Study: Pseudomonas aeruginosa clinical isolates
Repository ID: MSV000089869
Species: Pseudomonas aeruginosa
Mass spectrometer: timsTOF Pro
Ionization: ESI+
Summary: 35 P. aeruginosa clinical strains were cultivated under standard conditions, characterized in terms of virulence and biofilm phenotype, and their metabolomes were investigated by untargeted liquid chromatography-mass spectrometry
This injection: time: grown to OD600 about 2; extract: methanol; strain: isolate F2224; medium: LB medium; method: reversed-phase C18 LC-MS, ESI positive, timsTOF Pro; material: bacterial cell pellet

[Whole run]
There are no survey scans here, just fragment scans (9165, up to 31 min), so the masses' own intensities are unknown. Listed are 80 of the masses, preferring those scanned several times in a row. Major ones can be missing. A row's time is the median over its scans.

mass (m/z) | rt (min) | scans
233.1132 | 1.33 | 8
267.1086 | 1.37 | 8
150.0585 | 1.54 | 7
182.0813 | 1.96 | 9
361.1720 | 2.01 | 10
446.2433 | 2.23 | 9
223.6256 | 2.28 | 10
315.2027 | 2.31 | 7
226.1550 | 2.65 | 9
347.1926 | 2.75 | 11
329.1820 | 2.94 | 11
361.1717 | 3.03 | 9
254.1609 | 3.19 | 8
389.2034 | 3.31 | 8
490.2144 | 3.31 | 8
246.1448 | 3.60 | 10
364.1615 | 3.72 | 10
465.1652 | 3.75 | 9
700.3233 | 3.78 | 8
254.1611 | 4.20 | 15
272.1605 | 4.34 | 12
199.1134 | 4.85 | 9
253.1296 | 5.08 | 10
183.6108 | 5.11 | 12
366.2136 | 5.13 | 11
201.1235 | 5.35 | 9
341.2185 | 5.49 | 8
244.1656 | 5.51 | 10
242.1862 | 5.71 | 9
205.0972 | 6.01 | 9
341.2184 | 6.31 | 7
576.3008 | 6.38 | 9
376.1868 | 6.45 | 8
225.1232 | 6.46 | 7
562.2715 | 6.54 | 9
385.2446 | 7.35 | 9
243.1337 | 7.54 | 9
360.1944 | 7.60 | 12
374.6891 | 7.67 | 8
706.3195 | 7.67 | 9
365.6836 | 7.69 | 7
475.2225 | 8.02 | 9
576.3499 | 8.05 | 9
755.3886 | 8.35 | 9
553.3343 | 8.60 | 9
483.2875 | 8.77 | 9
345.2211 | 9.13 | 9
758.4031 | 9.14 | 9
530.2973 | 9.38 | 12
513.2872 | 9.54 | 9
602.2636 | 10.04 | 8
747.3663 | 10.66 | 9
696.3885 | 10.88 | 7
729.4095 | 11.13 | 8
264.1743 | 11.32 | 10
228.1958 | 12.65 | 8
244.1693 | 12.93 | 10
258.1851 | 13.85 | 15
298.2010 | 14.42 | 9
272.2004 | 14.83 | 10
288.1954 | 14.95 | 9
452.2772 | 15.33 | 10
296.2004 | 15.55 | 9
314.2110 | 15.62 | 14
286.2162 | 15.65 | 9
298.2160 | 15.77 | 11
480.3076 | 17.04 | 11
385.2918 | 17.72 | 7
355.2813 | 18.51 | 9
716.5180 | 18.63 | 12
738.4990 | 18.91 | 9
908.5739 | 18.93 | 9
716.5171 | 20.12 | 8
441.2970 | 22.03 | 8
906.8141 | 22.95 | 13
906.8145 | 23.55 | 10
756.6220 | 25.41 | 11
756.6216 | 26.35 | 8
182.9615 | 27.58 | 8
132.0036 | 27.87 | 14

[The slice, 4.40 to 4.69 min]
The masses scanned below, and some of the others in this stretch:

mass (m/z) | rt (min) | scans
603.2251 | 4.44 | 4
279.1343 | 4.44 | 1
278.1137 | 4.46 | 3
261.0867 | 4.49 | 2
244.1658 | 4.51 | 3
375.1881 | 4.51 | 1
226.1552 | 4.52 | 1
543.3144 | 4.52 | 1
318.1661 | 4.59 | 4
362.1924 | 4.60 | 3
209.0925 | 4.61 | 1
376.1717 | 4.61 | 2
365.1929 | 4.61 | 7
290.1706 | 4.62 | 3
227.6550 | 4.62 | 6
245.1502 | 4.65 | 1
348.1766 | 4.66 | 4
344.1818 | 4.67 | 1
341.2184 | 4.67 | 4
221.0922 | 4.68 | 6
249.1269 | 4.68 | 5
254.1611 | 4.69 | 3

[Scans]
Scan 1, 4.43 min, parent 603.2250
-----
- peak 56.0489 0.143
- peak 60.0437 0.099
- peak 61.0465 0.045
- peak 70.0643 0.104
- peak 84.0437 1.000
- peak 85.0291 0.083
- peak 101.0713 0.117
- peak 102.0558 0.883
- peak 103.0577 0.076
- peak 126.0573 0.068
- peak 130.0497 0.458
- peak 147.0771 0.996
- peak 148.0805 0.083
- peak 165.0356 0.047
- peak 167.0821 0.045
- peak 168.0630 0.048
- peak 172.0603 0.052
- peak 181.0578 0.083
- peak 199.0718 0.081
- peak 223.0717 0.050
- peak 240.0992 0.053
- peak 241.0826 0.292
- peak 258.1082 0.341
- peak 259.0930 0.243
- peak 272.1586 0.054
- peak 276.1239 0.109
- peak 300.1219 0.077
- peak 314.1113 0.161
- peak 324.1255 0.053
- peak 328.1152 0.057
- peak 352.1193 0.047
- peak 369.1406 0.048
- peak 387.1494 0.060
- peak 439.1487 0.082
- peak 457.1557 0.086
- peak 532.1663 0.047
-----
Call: Ion C23H35N6O13+, likely [M+H]+ of C23H34N6O13; structure open. Confidence 0.75.
Peaks:
  56.0489 C3H6N+
  60.0437 C2H6NO+
  70.0643 C4H8N+
  84.0437 C4H6NO+
  85.0291 C4H5O2+
  101.0713 C4H9N2O+
  102.0558 C4H8NO2+
  130.0497 C5H8NO3+
  147.0771 C5H11N2O3+
  167.0821 C8H11N2O2+
  172.0603 C7H10NO4+
  199.0718 C8H11N2O4+
  223.0717 C10H11N2O4+
  240.0992 C10H14N3O4+
  258.1082 C10H16N3O5+
  324.1255 C20H14N5+
  328.1152 C13H18N3O7+
  457.1557 C18H25N4O10+
  532.1663 C23H26N5O10+

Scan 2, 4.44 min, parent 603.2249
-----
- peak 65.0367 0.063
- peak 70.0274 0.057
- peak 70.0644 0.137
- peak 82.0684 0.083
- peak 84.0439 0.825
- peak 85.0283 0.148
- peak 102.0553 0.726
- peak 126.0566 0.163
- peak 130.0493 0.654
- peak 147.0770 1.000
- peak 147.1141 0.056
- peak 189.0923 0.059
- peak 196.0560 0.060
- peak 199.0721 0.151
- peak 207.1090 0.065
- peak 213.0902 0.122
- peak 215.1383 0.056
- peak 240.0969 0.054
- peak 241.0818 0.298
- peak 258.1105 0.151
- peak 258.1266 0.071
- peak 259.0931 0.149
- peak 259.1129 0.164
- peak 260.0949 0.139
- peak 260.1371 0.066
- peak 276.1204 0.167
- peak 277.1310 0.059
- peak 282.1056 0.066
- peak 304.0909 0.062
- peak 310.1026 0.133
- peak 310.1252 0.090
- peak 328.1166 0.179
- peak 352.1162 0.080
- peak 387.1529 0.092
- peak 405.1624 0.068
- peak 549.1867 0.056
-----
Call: Ion C23H35N6O13+, likely [M+H]+ of C23H34N6O13; structure open. Confidence 0.73.
Peaks:
  70.0644 C4H8N+
  84.0439 C4H6NO+
  85.0283 C4H5O2+
  102.0553 C4H8NO2+
  130.0493 C5H8NO3+
  147.0770 C5H11N2O3+
  189.0923 C12H13O2+
  196.0560 C4H10N3O6+
  207.1090 C6H15N4O4+
  213.0902 C12H11N3O+•
  241.0818 C10H13N2O5+
  260.0949 C17H12N2O+•
  276.1204 C10H18N3O6+
  277.1310 C13H17N4O3+
  282.1056 C7H16N5O7+
  310.1252 C10H20N3O8+

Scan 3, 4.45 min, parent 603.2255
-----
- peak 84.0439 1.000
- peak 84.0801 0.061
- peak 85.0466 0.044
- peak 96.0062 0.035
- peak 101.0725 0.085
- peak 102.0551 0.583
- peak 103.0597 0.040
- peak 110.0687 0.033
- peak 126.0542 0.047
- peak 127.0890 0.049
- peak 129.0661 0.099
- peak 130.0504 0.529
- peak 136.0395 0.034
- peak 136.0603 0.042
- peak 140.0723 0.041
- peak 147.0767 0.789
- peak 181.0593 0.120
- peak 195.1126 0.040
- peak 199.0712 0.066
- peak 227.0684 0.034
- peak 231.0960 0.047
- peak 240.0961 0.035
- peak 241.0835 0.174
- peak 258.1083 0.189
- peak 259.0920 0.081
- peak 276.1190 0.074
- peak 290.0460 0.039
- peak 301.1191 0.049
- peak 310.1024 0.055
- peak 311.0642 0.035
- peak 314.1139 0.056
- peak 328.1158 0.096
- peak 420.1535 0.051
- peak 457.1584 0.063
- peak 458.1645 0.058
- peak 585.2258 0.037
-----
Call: Ion C23H35N6O13+, likely [M+H]+ of C23H34N6O13; structure open. Confidence 0.75.
Peaks:
  84.0439 C4H6NO+
  84.0801 C5H10N+
  102.0551 C4H8NO2+
  129.0661 C5H9N2O2+
  130.0504 C5H8NO3+
  136.0603 C4H10NO4+
  147.0767 C5H11N2O3+
  195.1126 C10H15N2O2+
  199.0712 C8H11N2O4+
  258.1083 C10H16N3O5+
  259.0920 C10H15N2O6+
  276.1190 C10H18N3O6+
  314.1139 C16H16N3O4+
  457.1584 C18H25N4O10+

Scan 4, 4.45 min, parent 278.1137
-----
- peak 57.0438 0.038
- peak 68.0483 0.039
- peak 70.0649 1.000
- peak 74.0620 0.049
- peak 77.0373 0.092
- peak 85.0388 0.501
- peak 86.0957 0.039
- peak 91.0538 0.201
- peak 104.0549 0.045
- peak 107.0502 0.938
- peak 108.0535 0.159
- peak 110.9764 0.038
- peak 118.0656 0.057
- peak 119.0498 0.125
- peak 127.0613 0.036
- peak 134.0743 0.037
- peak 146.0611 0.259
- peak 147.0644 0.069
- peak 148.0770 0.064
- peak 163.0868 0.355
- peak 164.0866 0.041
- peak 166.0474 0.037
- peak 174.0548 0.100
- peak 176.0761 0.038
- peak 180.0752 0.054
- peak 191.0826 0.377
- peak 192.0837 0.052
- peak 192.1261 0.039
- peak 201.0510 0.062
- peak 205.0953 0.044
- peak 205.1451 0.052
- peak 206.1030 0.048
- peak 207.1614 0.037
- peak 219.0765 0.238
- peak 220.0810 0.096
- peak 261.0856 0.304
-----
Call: Ion C13H16N3O4+, likely [M+H]+ of C13H15N3O4; structure open. Confidence 0.82.
Peaks:
  70.0649 C4H8N+
  85.0388 C3H5N2O+
  91.0538 C7H7+
  107.0502 C7H7O+
  118.0656 C8H8N+
  119.0498 C8H7O+
  146.0611 C9H8NO+
  163.0868 C9H11N2O+
  174.0548 C10H8NO2+
  191.0826 C10H11N2O2+ loss of C3H5NO2
  219.0765 C11H11N2O3+ loss of C2H5NO
Structure candidates, most likely first:
  NC(=O)CC1NC(=O)C(Cc2ccc(O)cc2)NC1=O as [M+H]+ (in silico) (0.15)
  CC(=O)N1CC(=O)NC(=Cc2ccc(O)cc2)C1=O as [M+NH4]+ (0.06)
  not listed (0.79)

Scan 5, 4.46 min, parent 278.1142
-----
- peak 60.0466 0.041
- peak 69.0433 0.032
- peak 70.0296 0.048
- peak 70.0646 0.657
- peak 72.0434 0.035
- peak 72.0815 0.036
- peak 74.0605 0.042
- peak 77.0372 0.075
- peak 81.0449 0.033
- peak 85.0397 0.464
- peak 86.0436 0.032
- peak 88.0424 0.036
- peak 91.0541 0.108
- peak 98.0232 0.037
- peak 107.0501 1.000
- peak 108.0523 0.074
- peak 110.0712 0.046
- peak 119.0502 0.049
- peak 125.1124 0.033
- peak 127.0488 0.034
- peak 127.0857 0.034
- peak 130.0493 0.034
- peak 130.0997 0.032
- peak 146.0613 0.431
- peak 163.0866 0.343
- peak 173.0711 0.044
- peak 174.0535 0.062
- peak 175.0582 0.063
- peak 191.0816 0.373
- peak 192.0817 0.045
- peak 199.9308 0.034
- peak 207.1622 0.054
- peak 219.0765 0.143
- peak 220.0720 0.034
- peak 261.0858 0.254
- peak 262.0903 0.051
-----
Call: Ion C13H16N3O4+, likely [M+H]+ of C13H15N3O4; structure open. Confidence 0.82.
Peaks:
  70.0296 C3H4NO+
  70.0646 C4H8N+
  74.0605 C3H8NO+
  85.0397 C3H5N2O+
  91.0541 C7H7+
  107.0501 C7H7O+
  110.0712 C5H8N3+
  119.0502 C8H7O+
  163.0866 C9H11N2O+
  173.0711 C10H9N2O+
  191.0816 C10H11N2O2+ loss of C3H5NO2
  219.0765 C11H11N2O3+ loss of C2H5NO
Structure candidates, most likely first:
  NC(=O)CC1NC(=O)C(Cc2ccc(O)cc2)NC1=O as [M+H]+ (in silico) (0.15)
  CC(=O)N1CC(=O)NC(=Cc2ccc(O)cc2)C1=O as [M+NH4]+ (0.06)
  not listed (0.79)

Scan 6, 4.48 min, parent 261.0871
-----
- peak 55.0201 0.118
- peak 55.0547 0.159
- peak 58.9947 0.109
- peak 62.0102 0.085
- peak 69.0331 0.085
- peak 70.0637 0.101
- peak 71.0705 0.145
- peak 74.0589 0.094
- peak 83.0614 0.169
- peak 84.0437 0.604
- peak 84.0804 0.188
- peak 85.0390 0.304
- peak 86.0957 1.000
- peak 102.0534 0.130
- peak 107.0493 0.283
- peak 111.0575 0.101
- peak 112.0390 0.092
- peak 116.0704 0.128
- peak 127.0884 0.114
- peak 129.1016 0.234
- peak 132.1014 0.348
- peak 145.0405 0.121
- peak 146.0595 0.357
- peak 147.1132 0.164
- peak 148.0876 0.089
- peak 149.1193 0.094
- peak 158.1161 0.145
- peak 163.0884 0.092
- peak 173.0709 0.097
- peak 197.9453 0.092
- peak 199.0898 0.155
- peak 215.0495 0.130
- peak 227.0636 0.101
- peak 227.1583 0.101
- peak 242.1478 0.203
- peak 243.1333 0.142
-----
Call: Comes out with scan 4, and the two masses fit one molecule, C13H15N3O4, as [M+H]+ there and [M+H-NH3]+ here. That would make the ion C13H13N2O4+.

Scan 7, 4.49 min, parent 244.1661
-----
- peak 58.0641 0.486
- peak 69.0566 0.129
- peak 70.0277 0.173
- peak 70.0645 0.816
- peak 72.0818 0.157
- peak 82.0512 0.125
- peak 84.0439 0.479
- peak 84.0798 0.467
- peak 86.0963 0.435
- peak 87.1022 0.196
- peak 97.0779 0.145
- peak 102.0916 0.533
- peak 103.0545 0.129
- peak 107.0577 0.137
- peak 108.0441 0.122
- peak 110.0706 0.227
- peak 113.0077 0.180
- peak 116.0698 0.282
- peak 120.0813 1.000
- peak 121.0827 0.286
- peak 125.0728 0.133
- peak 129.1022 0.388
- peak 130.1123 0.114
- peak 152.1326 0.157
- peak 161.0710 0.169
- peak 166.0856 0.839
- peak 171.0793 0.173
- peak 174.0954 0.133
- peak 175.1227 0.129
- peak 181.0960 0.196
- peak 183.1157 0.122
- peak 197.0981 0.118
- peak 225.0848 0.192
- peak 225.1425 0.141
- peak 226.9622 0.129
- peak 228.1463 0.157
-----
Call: Best ion formula, uncertain: C11H22N3O3+. This scan alone may not settle the call. Confidence 0.82.
Peaks:
  70.0645 C4H8N+
  72.0818 C4H10N+
  84.0439 C4H6NO+
  86.0963 C5H12N+
  102.0916 C5H12NO+
  103.0545 C8H7+
  108.0441 C6H6NO+
  110.0706 C5H8N3+
  116.0698 C5H10NO2+
  120.0813 C8H10N+
  129.1022 C6H13N2O+
  166.0856 C9H12NO2+

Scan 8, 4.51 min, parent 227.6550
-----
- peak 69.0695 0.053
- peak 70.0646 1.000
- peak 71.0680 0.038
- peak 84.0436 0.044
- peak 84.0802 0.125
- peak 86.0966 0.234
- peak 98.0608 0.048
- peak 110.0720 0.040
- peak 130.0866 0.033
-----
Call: No confident formula. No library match.

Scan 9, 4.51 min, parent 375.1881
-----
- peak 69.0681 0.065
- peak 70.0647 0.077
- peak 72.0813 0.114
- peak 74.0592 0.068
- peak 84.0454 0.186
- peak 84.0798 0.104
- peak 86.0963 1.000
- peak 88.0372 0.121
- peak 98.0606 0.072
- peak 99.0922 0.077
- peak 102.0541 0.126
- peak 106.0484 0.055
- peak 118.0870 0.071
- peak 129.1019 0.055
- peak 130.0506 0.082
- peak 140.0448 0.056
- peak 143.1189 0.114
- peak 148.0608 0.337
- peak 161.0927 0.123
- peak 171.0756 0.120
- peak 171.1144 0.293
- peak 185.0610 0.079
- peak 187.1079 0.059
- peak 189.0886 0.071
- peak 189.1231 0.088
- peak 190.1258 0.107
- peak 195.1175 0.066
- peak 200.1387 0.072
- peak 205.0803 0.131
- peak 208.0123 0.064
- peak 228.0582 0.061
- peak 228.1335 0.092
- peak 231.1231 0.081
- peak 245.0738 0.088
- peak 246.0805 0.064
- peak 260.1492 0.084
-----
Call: Best ion formula, uncertain: C15H27N4O7+. Confidence 0.64.
Peaks:
  70.0647 C4H8N+
  72.0813 C4H10N+
  84.0454 C4H6NO+
  86.0963 C5H12N+
  98.0606 C5H8NO+
  99.0922 C5H11N2+
  118.0870 C5H12NO2+
  129.1019 C6H13N2O+
  130.0506 C5H8NO3+
  140.0448 C5H6N3O2+
  143.1189 C7H15N2O+
  148.0608 C5H10NO4+
  161.0927 C6H13N2O3+
  185.0610 C12H9O2+
  187.1079 C8H15N2O3+
  189.1231 C8H17N2O3+
  200.1387 C9H18N3O2+
  228.1335 C10H18N3O3+
  231.1231 C11H19O5+
  260.1492 C12H22NO5+
Structure candidates for C15H26N4O7 [M+H]+, most likely first:
  CC(C)CC(N)C(=O)NCC(=O)NCC(=O)NC(CCC(=O)O)C(=O)O (in silico) (0.05)
  Leu-Asp-Gln, CC(C)CC(N)C(=O)NC(CC(=O)O)C(=O)NC(CCC(N)=O)C(=O)O (0.04)
  Leu-Asn-Glu, CC(C)CC(N)C(=O)NC(CC(N)=O)C(=O)NC(CCC(=O)O)C(=O)O (0.04)
  not listed (0.87)

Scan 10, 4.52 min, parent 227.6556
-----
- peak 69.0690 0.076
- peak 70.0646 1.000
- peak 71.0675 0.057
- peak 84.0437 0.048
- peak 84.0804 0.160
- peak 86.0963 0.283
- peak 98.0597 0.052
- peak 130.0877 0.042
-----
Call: No confident formula. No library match.

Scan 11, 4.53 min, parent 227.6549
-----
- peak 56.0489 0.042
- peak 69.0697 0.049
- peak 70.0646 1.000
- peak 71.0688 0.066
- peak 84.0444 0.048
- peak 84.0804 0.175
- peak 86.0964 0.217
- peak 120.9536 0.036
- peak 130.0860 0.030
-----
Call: No confident formula. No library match.

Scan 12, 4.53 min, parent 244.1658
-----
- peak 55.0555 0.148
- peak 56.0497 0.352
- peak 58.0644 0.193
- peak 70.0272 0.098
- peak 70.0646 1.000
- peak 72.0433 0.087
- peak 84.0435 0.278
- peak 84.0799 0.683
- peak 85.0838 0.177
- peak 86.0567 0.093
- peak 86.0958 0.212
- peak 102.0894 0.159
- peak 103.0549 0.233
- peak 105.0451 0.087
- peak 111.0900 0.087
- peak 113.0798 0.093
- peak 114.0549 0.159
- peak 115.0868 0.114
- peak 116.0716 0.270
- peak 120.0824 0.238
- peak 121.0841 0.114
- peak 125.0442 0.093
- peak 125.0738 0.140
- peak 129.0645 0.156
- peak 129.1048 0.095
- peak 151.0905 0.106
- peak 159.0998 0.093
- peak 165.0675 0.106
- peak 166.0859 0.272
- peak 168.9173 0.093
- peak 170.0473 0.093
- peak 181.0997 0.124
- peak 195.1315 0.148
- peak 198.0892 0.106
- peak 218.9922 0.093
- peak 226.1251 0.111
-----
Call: Best ion formula, uncertain: C11H22N3O3+. This scan alone may not settle the call. Confidence 0.82.
Peaks:
  56.0497 C3H6N+
  58.0644 C3H8N+
  70.0646 C4H8N+
  84.0435 C4H6NO+
  84.0799 C5H10N+
  86.0958 C5H12N+
  103.0549 C8H7+
  105.0451 C6H5N2+
  114.0549 C5H8NO2+
  115.0868 C5H11N2O+
  116.0716 C5H10NO2+
  166.0859 C9H12NO2+

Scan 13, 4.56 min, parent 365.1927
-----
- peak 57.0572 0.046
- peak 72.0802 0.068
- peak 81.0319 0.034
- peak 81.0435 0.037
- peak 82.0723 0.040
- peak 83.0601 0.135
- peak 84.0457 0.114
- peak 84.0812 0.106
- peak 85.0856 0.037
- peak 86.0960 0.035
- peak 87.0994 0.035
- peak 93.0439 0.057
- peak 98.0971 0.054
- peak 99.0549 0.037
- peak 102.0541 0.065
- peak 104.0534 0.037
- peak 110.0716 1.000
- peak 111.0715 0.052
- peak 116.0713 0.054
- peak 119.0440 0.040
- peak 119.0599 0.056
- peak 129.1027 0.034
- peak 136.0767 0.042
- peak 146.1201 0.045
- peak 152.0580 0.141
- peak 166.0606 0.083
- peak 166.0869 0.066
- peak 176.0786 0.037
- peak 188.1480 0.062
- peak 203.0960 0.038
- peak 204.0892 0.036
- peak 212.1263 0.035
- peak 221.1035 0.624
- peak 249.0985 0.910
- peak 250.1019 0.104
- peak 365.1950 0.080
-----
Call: Ion C16H25N6O4+, likely [M+H]+ of C16H24N6O4; structure open. Confidence 0.72.
Peaks:
  72.0802 C4H10N+
  83.0601 C4H7N2+
  84.0812 C5H10N+
  93.0439 C5H5N2+
  98.0971 C6H12N+
  110.0716 C5H8N3+
  116.0713 C5H10NO2+
  119.0599 C7H7N2+
  136.0767 C8H10NO+
  152.0580 C7H8N2O2+•
  166.0606 C7H8N3O2+
  166.0869 C9H12NO2+
  221.1035 C10H13N4O2+
  249.0985 C11H13N4O3+
  365.1950 precursor
Structure candidates for C16H24N6O4 [M+H]+, most likely first:
  CC(C)C(NC(=O)C(Cc1cnc[nH]1)NC(=O)C1CCC(=O)N1)C(N)=O (0.26)
  not listed (0.74)

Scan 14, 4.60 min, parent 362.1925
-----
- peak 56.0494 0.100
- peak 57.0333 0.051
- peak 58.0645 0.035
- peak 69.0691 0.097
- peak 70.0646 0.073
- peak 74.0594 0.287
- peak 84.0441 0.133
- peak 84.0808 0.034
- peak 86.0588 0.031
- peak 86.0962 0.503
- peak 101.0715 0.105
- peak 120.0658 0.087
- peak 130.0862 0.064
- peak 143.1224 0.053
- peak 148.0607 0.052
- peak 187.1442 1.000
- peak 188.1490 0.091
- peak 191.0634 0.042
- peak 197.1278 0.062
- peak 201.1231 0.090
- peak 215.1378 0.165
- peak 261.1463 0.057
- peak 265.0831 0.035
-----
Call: Tentatively Thr-Ile-Glu, CCC(C)C(NC(=O)C(N)C(C)O)C(=O)NC(CCC(=O)O)C(=O)O or a related isomer (C15H27N3O7, [M+H]+). Confidence 0.52.
Peaks:
  56.0494 C3H6N+
  57.0333 C3H5O+
  69.0691 C5H9+
  70.0646 C4H8N+
  74.0594 C3H8NO+
  84.0441 C4H6NO+
  86.0962 C5H12N+
  101.0715 C4H9N2O+
  120.0658 C4H10NO3+
  130.0862 C6H12NO2+
  148.0607 C5H10NO4+
  187.1442 C9H19N2O2+
  197.1278 C10H17N2O2+
  201.1231 C9H17N2O3+
Structure candidates for C15H27N3O7 [M+H]+, most likely first:
  Thr-Ile-Glu, CCC(C)C(NC(=O)C(N)C(C)O)C(=O)NC(CCC(=O)O)C(=O)O (0.41)
  not listed (0.59)

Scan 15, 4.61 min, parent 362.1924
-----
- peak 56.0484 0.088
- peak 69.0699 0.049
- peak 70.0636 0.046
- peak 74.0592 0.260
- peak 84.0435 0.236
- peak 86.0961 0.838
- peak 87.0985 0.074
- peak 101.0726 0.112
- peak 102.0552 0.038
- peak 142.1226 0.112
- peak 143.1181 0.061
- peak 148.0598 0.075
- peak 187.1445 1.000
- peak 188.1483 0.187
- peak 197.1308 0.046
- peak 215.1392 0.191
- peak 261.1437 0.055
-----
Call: Tentatively Thr-Ile-Glu, CCC(C)C(NC(=O)C(N)C(C)O)C(=O)NC(CCC(=O)O)C(=O)O or a related isomer (C15H27N3O7, [M+H]+). Confidence 0.52.
Peaks:
  69.0699 C5H9+
  74.0592 C3H8NO+
  86.0961 C5H12N+
  142.1226 C8H16NO+
  143.1181 C7H15N2O+
  148.0598 C5H10NO4+
  187.1445 C9H19N2O2+
  215.1392 C10H19N2O3+
  261.1437 C11H21N2O5+
Structure candidates for C15H27N3O7 [M+H]+, most likely first:
  Thr-Ile-Glu, CCC(C)C(NC(=O)C(N)C(C)O)C(=O)NC(CCC(=O)O)C(=O)O (0.41)
  not listed (0.59)

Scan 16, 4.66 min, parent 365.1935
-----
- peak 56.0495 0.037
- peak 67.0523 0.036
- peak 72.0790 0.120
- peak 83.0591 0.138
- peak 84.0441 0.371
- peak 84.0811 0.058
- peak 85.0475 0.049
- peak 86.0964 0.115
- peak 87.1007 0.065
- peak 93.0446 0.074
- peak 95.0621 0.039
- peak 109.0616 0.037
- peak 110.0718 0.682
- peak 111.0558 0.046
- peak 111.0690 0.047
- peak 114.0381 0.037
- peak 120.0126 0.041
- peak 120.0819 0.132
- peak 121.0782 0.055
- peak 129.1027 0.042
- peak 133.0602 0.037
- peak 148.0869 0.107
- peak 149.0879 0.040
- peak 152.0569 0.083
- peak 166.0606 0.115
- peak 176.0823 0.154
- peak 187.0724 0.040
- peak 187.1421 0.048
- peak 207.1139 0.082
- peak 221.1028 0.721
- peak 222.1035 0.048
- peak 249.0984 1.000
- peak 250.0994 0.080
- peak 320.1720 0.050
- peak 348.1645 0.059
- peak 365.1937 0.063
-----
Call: Ion C16H25N6O4+, likely [M+H]+ of C16H24N6O4; structure open. Confidence 0.73.
Peaks:
  84.0441 C4H6NO+
  84.0811 C5H10N+
  86.0964 C5H12N+
  93.0446 C5H5N2+
  110.0718 C5H8N3+
  111.0558 C5H7N2O+
  120.0819 C8H10N+
  129.1027 C6H13N2O+
  148.0869 C8H10N3+
  152.0569 C5H6N5O+
  166.0606 C7H8N3O2+
  176.0823 C9H10N3O+
  207.1139 C11H15N2O2+
  221.1028 C10H13N4O2+
  249.0984 C11H13N4O3+
  320.1720 C15H22N5O3+ loss of CH3NO
  365.1937 precursor
Structure candidates for C16H24N6O4 [M+H]+, most likely first:
  CC(C)C(NC(=O)C(Cc1cnc[nH]1)NC(=O)C1CCC(=O)N1)C(N)=O (0.27)
  not listed (0.73)

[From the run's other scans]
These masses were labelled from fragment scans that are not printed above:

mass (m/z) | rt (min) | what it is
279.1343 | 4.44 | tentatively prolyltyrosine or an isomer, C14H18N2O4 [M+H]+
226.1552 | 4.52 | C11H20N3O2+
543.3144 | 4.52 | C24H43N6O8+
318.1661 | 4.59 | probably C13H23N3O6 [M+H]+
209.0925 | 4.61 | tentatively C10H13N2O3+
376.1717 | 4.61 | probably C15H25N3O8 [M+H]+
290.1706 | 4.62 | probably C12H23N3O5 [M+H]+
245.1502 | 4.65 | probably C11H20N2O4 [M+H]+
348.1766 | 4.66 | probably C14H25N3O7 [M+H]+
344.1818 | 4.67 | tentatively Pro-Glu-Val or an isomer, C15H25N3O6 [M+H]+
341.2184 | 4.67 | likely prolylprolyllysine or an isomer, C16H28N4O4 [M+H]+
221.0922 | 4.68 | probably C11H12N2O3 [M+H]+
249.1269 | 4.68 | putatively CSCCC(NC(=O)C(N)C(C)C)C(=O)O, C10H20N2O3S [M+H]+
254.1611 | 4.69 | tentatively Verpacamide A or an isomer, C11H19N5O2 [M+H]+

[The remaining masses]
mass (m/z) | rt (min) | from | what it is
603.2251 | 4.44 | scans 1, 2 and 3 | probably C23H34N6O13 [M+H]+
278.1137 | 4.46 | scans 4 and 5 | probably C13H15N3O4 [M+H]+
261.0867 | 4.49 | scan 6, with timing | probably [M+H-NH3]+ of the molecule that gives 278.1137 (C13H15N3O4)
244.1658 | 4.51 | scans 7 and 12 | tentatively C11H22N3O3+
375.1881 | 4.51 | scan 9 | tentatively C15H27N4O7+
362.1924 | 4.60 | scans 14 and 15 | tentatively Thr-Ile-Glu or an isomer, C15H27N3O7 [M+H]+
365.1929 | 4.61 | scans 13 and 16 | probably C16H24N6O4 [M+H]+
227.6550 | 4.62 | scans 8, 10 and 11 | unknown

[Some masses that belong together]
- At 4.46 min, 2 masses probably come from one molecule, C13H15N3O4: 278.1137 [M+H]+ and 261.0867 [M+H-NH3]+.